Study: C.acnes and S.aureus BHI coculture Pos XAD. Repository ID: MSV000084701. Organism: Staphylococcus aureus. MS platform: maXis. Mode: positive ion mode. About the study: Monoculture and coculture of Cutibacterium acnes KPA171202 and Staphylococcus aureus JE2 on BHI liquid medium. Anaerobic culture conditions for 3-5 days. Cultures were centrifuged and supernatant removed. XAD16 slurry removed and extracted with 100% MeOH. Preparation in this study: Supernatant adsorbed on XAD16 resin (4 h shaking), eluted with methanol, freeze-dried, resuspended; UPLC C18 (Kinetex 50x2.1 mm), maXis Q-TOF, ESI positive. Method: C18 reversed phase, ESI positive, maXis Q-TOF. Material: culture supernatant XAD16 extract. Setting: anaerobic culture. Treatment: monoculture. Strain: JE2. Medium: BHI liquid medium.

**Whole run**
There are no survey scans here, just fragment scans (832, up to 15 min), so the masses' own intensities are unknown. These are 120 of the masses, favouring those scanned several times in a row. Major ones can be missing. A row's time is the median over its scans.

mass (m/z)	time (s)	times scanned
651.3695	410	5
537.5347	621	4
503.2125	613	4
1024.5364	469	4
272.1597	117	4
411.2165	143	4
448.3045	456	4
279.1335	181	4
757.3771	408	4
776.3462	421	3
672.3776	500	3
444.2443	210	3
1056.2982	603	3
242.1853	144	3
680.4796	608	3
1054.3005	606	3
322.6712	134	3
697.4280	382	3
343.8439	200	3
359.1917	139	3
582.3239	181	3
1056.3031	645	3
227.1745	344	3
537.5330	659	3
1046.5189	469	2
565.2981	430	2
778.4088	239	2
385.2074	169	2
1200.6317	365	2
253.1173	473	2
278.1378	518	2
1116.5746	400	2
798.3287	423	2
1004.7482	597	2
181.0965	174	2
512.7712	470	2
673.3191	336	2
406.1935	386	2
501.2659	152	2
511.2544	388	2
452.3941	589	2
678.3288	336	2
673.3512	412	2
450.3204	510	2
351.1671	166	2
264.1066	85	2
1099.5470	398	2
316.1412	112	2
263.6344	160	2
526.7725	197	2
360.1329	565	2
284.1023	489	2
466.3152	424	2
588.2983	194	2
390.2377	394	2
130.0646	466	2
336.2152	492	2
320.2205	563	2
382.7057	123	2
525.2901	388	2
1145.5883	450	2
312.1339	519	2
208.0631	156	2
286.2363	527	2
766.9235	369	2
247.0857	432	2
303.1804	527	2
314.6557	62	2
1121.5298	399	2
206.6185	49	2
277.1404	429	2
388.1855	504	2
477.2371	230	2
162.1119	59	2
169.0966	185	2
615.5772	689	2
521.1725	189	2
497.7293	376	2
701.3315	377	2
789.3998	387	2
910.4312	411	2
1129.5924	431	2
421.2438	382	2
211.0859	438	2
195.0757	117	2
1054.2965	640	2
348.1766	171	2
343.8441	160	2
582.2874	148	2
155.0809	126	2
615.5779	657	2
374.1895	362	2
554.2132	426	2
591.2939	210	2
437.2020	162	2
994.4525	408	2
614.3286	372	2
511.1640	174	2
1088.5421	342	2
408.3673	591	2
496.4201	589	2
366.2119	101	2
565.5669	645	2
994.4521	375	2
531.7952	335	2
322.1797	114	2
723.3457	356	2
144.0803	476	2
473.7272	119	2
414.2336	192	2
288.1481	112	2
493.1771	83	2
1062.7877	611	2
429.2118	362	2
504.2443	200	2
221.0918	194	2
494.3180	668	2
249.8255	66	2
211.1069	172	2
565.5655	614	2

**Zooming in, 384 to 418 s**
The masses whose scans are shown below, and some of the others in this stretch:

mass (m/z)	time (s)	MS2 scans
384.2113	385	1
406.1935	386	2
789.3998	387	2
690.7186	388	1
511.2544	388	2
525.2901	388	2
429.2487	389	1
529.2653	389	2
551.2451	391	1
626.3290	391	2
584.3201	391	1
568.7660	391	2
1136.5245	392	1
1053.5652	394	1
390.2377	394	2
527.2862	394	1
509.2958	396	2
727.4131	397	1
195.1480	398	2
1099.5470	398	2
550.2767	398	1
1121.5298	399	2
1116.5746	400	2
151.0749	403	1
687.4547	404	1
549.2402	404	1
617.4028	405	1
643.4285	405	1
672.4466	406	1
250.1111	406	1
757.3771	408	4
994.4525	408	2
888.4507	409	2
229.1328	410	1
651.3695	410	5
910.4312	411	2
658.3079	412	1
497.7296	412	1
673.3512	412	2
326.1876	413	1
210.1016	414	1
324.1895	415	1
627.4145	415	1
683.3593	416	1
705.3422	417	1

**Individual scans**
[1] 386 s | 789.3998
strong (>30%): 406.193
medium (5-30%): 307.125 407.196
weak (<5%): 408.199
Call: Best ion formula, uncertain: C36H58N6NaO12+. Confidence 0.51.

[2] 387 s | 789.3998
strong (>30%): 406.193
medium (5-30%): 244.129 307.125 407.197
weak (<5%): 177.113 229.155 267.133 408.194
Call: Best ion formula, uncertain: C36H58N6NaO12+. Confidence 0.51.

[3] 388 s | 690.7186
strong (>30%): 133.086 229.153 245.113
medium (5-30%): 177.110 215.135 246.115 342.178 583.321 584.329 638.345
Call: By mass alone: 133.086 C6H13O3+. Commonly read as 133.086 (polyethylene glycol unit), though other structures fit.

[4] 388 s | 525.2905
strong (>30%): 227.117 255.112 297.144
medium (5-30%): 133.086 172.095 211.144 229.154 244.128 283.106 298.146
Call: Best ion formula, uncertain: C25H41N4O8+. Confidence 0.61.
Peak assignments:
- 297.144 C14H21N2O5+
- 283.106 C16H15N2O3+
- 255.112 C15H15N2O2+
- 244.128 C10H18N3O4+
- 229.154 C11H21N2O3+
- 227.117 C14H15N2O+
- 211.144 C11H19N2O2+
- 172.095 C8H14NO3+
- 133.086 C6H13O3+

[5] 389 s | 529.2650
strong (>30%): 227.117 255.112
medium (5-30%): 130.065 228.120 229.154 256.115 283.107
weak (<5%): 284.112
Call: Best ion formula, uncertain: C27H37N4O7+. Another ion of the same compound would help confirm this. Confidence 0.72.
Peak assignments:
- 283.107 C16H15N2O3+
- 255.112 C15H15N2O2+
- 229.154 C11H21N2O3+
- 227.117 C14H15N2O+
- 130.065 C9H8N+

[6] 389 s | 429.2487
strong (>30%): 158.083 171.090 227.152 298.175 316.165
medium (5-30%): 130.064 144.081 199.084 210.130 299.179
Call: C23H33N4O4+; most likely C23H32N4O4 as [M+H]+. No structure assigned. Confidence 0.82.
Peak assignments:
- 316.165 C17H22N3O3+
- 298.175 C14H24N3O4+
- 227.152 C15H19N2+
- 199.084 C9H13NO4+•
- 171.090 C11H11N2+
- 158.083 C10H10N2+•
- 144.081 C10H10N+
- 130.064 C9H8N+

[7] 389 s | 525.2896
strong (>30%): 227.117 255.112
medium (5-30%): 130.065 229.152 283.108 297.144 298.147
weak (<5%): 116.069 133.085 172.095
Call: Best ion formula, uncertain: C25H41N4O8+. Confidence 0.61.
Peak assignments:
- 297.144 C14H21N2O5+
- 283.108 C16H15N2O3+
- 255.112 C15H15N2O2+
- 229.152 C11H21N2O3+
- 227.117 C14H15N2O+
- 133.085 C6H13O3+
- 130.065 C9H8N+
- 116.069 C5H10NO2+

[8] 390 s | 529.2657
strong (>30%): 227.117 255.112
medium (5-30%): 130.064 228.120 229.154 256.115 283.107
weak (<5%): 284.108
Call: Best ion formula, uncertain: C27H37N4O7+. Another ion of the same compound would help confirm this. Confidence 0.59.
Peak assignments:
- 283.107 C16H15N2O3+
- 255.112 C15H15N2O2+
- 229.154 C11H21N2O3+
- 227.117 C14H15N2O+
- 130.064 C9H8N+

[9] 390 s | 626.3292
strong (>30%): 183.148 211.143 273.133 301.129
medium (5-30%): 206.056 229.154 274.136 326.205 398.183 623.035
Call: C31H44N7O7+; most likely C31H43N7O7 as [M+H]+. No structure assigned. Confidence 0.85.
Peak assignments:
- 398.183 C22H26N2O5+•
- 326.205 C16H28N3O4+
- 301.129 C15H17N4O3+
- 229.154 C11H21N2O3+
- 211.143 C11H19N2O2+
- 206.056 C9H8N3O3+
- 183.148 C10H19N2O+

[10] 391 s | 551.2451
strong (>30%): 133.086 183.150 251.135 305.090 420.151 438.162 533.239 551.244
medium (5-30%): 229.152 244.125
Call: C27H36N4NaO7+; most likely C27H36N4O7 as [M+Na]+. No structure assigned. This scan alone may not settle the call. Confidence 0.78.
Peak assignments:
- 551.244 C27H36N4NaO7+ precursor
- 420.151 C21H23N3NaO5+
- 251.135 C11H20N2NaO3+
- 244.125 C8H19N3NaO4+
- 229.152 C9H22N2NaO3+

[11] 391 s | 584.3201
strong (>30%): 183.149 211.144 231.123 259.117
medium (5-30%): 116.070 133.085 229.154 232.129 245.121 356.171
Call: By mass alone: 116.070 C5H10NO2+.

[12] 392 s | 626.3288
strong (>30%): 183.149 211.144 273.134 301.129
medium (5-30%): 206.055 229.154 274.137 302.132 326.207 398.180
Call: C31H44N7O7+; most likely C31H43N7O7 as [M+H]+. No structure assigned. Confidence 0.85.
Peak assignments:
- 398.180 C20H24N5O4+
- 229.154 C11H21N2O3+
- 211.144 C11H19N2O2+
- 206.055 C9H8N3O3+
- 183.149 C10H19N2O+

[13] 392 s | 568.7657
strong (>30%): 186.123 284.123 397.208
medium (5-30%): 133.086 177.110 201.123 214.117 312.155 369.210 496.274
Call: By mass alone: 133.086 C6H13O3+. Commonly read as 133.086 (polyethylene glycol unit), though other structures fit.

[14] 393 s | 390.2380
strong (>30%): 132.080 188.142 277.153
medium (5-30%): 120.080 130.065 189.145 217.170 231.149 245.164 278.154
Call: Best ion formula, uncertain: C21H32N3O4+. Confidence 0.78.
Peak assignments:
- 277.153 C15H21N2O3+
- 245.164 C15H21N2O+
- 231.149 C14H19N2O+
- 217.170 C14H21N2+
- 188.142 C13H18N+
- 132.080 C9H10N+
- 130.065 C9H8N+
- 120.080 C8H10N+

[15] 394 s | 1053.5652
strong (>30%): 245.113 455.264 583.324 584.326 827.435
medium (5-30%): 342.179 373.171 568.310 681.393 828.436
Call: Tentatively Taurocholic acid, CC(CCC(=O)NCCS(=O)(=O)O)C1CCC2C3C(O)CC4CC(O)CCC4(C)C3CC(O)C12C or a related isomer (C26H45NO7S, [2M+Na]+). Another ion of the same compound would help confirm this. Confidence 0.61.

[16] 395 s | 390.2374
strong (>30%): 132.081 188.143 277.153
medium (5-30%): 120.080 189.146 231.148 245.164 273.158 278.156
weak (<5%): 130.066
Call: Best ion formula, uncertain: C21H32N3O4+. Confidence 0.78.
Peak assignments:
- 277.153 C15H21N2O3+
- 273.158 C16H21N2O2+
- 245.164 C15H21N2O+
- 231.148 C14H19N2O+
- 188.143 C13H18N+
- 132.081 C9H10N+
- 120.080 C8H10N+

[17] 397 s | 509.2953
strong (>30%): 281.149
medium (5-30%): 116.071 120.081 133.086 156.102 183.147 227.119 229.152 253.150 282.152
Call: By mass alone: 156.102 C8H14NO2+, 133.086 C6H13O3+, 120.081 C8H10N+.

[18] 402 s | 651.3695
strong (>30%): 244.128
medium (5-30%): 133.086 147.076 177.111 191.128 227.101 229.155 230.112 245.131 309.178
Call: Best ion formula, uncertain: C31H51N6O9+. This scan alone may not settle the call. Confidence 0.84.
Peak assignments:
- 244.128 C10H18N3O4+
- 230.112 C9H16N3O4+
- 229.155 C11H21N2O3+
- 227.101 C10H15N2O4+
- 191.128 C10H15N4+
- 147.076 C5H11N2O3+

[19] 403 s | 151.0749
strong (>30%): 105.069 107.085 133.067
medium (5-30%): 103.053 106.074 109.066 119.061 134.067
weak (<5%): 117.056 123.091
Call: Best ion formula, uncertain: C9H11O2+. The call may need more than this one scan. Confidence 0.75.
Peak assignments:
- 107.085 C8H11+ (loss of CO2)
- 105.069 C8H9+ (loss of CH2O2)
- 103.053 C8H7+ (loss of CH4O2)

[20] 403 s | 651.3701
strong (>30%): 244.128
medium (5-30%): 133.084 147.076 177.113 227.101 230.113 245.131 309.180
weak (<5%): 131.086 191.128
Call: Best ion formula, uncertain: C31H51N6O9+. This scan alone may not settle the call. Confidence 0.88.
Peak assignments:
- 244.128 C10H18N3O4+
- 230.113 C9H16N3O4+
- 227.101 C10H15N2O4+
- 147.076 C5H11N2O3+

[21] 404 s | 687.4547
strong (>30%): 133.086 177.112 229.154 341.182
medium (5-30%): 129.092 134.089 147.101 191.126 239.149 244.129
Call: By mass alone: 133.086 C6H13O3+. Commonly read as 133.086 (polyethylene glycol unit), though other structures fit. Ranked ion formulas (unconfirmed): C39H63N2O8+ 0.12.

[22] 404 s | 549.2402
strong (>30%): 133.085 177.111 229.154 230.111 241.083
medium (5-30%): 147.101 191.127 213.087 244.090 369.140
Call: By mass alone: 133.085 C6H13O3+. Commonly read as 133.085 (polyethylene glycol unit), though other structures fit.

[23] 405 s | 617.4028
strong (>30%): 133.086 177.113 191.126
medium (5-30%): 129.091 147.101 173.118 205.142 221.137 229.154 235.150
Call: By mass alone: 147.101 C7H15O3+, 133.086 C6H13O3+, 129.091 C7H13O2+. Commonly read as 133.086 (polyethylene glycol unit), though other structures fit.

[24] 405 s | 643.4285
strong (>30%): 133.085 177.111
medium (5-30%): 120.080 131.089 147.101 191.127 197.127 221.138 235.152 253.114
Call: By mass alone: 120.080 C8H10N+.

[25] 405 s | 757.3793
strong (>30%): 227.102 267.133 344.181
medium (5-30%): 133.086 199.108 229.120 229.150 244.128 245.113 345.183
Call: Best ion formula, uncertain: C37H53N6O11+. Confidence 0.78.
Peak assignments:
- 344.181 C15H26N3O6+
- 244.128 C10H18N3O4+
- 199.108 C9H15N2O3+

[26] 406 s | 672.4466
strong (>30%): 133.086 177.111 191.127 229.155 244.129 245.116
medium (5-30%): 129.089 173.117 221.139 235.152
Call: By mass alone: 173.117 C9H17O3+, 133.086 C6H13O3+. Commonly read as 133.086 (polyethylene glycol unit), though other structures fit.

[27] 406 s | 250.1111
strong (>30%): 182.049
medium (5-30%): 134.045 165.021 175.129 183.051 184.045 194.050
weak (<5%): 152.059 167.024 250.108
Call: Tentatively N-(3-methylbut-2-enyl)-2-methylsulfanyl-7H-purin-6-amine, CSc1nc(NCC=C(C)C)c2[nH]cnc2n1 (C11H15N5S, [M+H]+). This scan alone may not settle the call. Confidence 0.53.
Peak assignments:
- 182.049 C6H8N5S+ (loss of C5H8)
- 134.045 C5H4N5+
Possible structures for C11H15N5S [M+H]+ (probability):
- N-(3-methylbut-2-enyl)-2-methylsulfanyl-7H-purin-6-amine, CSc1nc(NCC=C(C)C)c2[nH]cnc2n1 (0.53)
- none of these (0.47)

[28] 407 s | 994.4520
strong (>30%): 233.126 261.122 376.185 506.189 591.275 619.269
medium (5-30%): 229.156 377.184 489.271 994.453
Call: Best ion formula, uncertain: C47H64N9O15+. Confidence 0.61.
Peak assignments:
- 994.453 C47H64N9O15+ precursor
- 261.122 C14H17N2O3+
- 229.156 C14H19N3+•

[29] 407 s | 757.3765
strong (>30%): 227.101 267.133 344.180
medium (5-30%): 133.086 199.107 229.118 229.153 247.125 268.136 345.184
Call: Best ion formula, uncertain: C37H53N6O11+. Confidence 0.78.
Peak assignments:
- 344.180 C15H26N3O6+
- 227.101 C10H15N2O4+
- 199.107 C9H15N2O3+

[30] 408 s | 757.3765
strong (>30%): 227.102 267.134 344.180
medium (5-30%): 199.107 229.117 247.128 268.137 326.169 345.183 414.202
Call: Best ion formula, uncertain: C37H53N6O11+. Confidence 0.78.
Peak assignments:
- 344.180 C15H26N3O6+
- 326.169 C15H24N3O5+
- 229.117 C10H17N2O4+
- 199.107 C9H15N2O3+

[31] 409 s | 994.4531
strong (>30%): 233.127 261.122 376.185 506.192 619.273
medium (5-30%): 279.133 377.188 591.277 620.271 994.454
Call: Best ion formula, uncertain: C47H64N9O15+. Confidence 0.61.
Peak assignments:
- 994.454 C47H64N9O15+ precursor
- 261.122 C14H17N2O3+
- 233.127 C13H17N2O2+

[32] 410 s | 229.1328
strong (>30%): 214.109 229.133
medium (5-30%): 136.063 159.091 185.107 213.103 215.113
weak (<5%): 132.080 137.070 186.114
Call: [M+H]+ of C14H16N2O, probably Aureusimine B, CC(C)c1ncc(Cc2ccccc2)[nH]c1=O. Confidence 0.72. Class: Diazines.
Peak assignments:
- 229.133 C14H17N2O+ precursor
- 214.109 C13H14N2O+•
- 185.107 C12H13N2+ (loss of C2H4O)
- 159.091 C10H11N2+ (loss of C4H6O)
- 132.080 C9H10N+ (loss of C5H7NO)
Possible structures for C14H16N2O [M+H]+ (probability):
- Aureusimine B, CC(C)c1ncc(Cc2ccccc2)[nH]c1=O (0.72)
- none of these (0.28)

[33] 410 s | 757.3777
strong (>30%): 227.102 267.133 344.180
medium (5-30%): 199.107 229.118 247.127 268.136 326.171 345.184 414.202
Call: Best ion formula, uncertain: C37H53N6O11+. Confidence 0.78.
Peak assignments:
- 344.180 C15H26N3O6+
- 326.171 C15H24N3O5+
- 247.127 C10H19N2O5+
- 199.107 C9H15N2O3+

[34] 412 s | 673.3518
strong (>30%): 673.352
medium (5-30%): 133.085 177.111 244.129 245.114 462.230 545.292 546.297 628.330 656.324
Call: C31H50N6NaO9+; most likely C31H50N6O9 as [M+Na]+. No structure assigned. Confidence 0.74.
Peak assignments:
- 673.352 C31H50N6NaO9+ precursor
- 656.324 C31H47N5NaO9+ (loss of NH3)
- 628.330 C30H47N5NaO8+ (loss of CH3NO)

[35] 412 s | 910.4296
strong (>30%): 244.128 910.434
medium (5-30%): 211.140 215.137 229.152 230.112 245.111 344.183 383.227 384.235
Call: Not annotated.

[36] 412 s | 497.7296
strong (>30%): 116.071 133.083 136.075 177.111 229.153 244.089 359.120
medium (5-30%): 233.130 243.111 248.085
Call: By mass alone: 116.071 C5H10NO2+.

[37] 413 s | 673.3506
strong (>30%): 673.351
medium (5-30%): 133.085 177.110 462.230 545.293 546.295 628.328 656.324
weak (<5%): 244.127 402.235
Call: C31H50N6NaO9+; most likely C31H50N6O9 as [M+Na]+. No structure assigned. Confidence 0.74.
Peak assignments:
- 673.351 C31H50N6NaO9+ precursor
- 656.324 C31H47N5NaO9+ (loss of NH3)
- 628.328 C30H47N5NaO8+ (loss of CH3NO)
- 462.230 C20H33N5NaO6+
- 244.127 C10H18N3O4+

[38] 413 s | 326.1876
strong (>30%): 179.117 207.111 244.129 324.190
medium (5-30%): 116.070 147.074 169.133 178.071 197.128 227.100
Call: By mass alone: 169.133 C9H17N2O+, 116.070 C5H10NO2+.

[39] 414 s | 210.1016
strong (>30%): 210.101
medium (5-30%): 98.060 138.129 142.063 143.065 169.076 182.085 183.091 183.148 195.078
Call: Best ion formula, uncertain: C13H12N3+.

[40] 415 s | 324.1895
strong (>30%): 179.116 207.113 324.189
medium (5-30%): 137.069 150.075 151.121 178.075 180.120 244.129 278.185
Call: C16H26N3O4+; most likely C16H25N3O4 as [M+H]+. No structure assigned. Confidence 0.83. Class: Carboxylic acids and derivatives. This scan alone may not settle the call.
Peak assignments:
- 324.189 C16H26N3O4+ precursor
- 278.185 C15H24N3O2+ (loss of CH2O2)
- 244.129 C10H18N3O4+ (loss of C6H8)
- 207.113 C11H15N2O2+
- 179.116 C10H15N2O+
- 150.075 C5H12NO4+
- 137.069 C7H9N2O+

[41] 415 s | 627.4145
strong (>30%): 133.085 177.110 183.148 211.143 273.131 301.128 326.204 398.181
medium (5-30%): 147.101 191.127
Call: Not annotated.

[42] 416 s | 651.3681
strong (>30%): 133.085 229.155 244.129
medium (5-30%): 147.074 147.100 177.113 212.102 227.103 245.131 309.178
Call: Elutes with scan 34, and together they fit one molecule, C31H50N6O9, as [M+Na]+ there and [M+H]+ here. The ion is then C31H51N6O9+.
Peak assignments:
- 244.129 C10H18N3O4+
- 229.155 C11H21N2O3+
- 212.102 C9H14N3O3+
- 147.100 C7H15O3+

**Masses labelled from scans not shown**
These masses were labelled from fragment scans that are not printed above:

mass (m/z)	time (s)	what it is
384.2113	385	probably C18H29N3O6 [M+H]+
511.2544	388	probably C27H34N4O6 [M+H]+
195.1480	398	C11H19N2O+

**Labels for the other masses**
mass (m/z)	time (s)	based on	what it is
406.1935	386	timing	probably [M+Na]+ of the molecule that gives 384.2113 (C18H29N3O6)
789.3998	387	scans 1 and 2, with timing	probably [2M+Na]+ of the molecule that gives 384.2113 (C18H29N3O6)
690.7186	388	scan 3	no label
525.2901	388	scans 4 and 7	tentatively C25H41N4O8+
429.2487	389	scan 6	probably C23H32N4O4 [M+H]+
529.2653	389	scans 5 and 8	tentatively C27H37N4O7+
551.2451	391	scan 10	probably C27H36N4O7 [M+Na]+
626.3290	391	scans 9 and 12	probably C31H43N7O7 [M+H]+
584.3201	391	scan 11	no label
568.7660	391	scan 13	no label
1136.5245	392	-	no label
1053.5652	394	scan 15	tentatively Taurocholic acid or an isomer, C26H45NO7S [2M+Na]+
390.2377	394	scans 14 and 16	tentatively C21H32N3O4+
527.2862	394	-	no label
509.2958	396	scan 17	no label
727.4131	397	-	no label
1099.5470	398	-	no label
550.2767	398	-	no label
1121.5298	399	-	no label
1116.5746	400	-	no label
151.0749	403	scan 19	tentatively C9H11O2+
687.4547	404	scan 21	no label
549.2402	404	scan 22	no label
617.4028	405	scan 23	no label
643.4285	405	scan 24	no label
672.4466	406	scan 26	no label
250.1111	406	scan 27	tentatively N-(3-methylbut-2-enyl)-2-methylsulfanyl-7H-purin-6-amine, C11H15N5S [M+H]+
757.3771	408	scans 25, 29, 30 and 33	tentatively C37H53N6O11+
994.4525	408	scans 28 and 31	tentatively C47H64N9O15+
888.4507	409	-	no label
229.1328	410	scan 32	likely Aureusimine B, C14H16N2O [M+H]+
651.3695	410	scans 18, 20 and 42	probably C31H50N6O9 [M+H]+
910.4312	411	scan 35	no label
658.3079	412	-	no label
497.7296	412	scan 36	no label
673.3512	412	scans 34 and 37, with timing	probably [M+Na]+ of the molecule that gives 651.3695 (C31H50N6O9)
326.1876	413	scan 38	no label
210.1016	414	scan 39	tentatively C13H12N3+
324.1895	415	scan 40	probably C16H25N3O4 [M+H]+
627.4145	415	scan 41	no label
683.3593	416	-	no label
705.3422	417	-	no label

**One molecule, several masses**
- At 385 s, 3 masses probably come from one molecule, C18H29N3O6: 384.2113 [M+H]+, 406.1935 [M+Na]+ and 789.3998 [2M+Na]+.
- At 410 s, 2 masses probably come from one molecule, C31H50N6O9: 651.3695 [M+H]+ and 673.3512 [M+Na]+.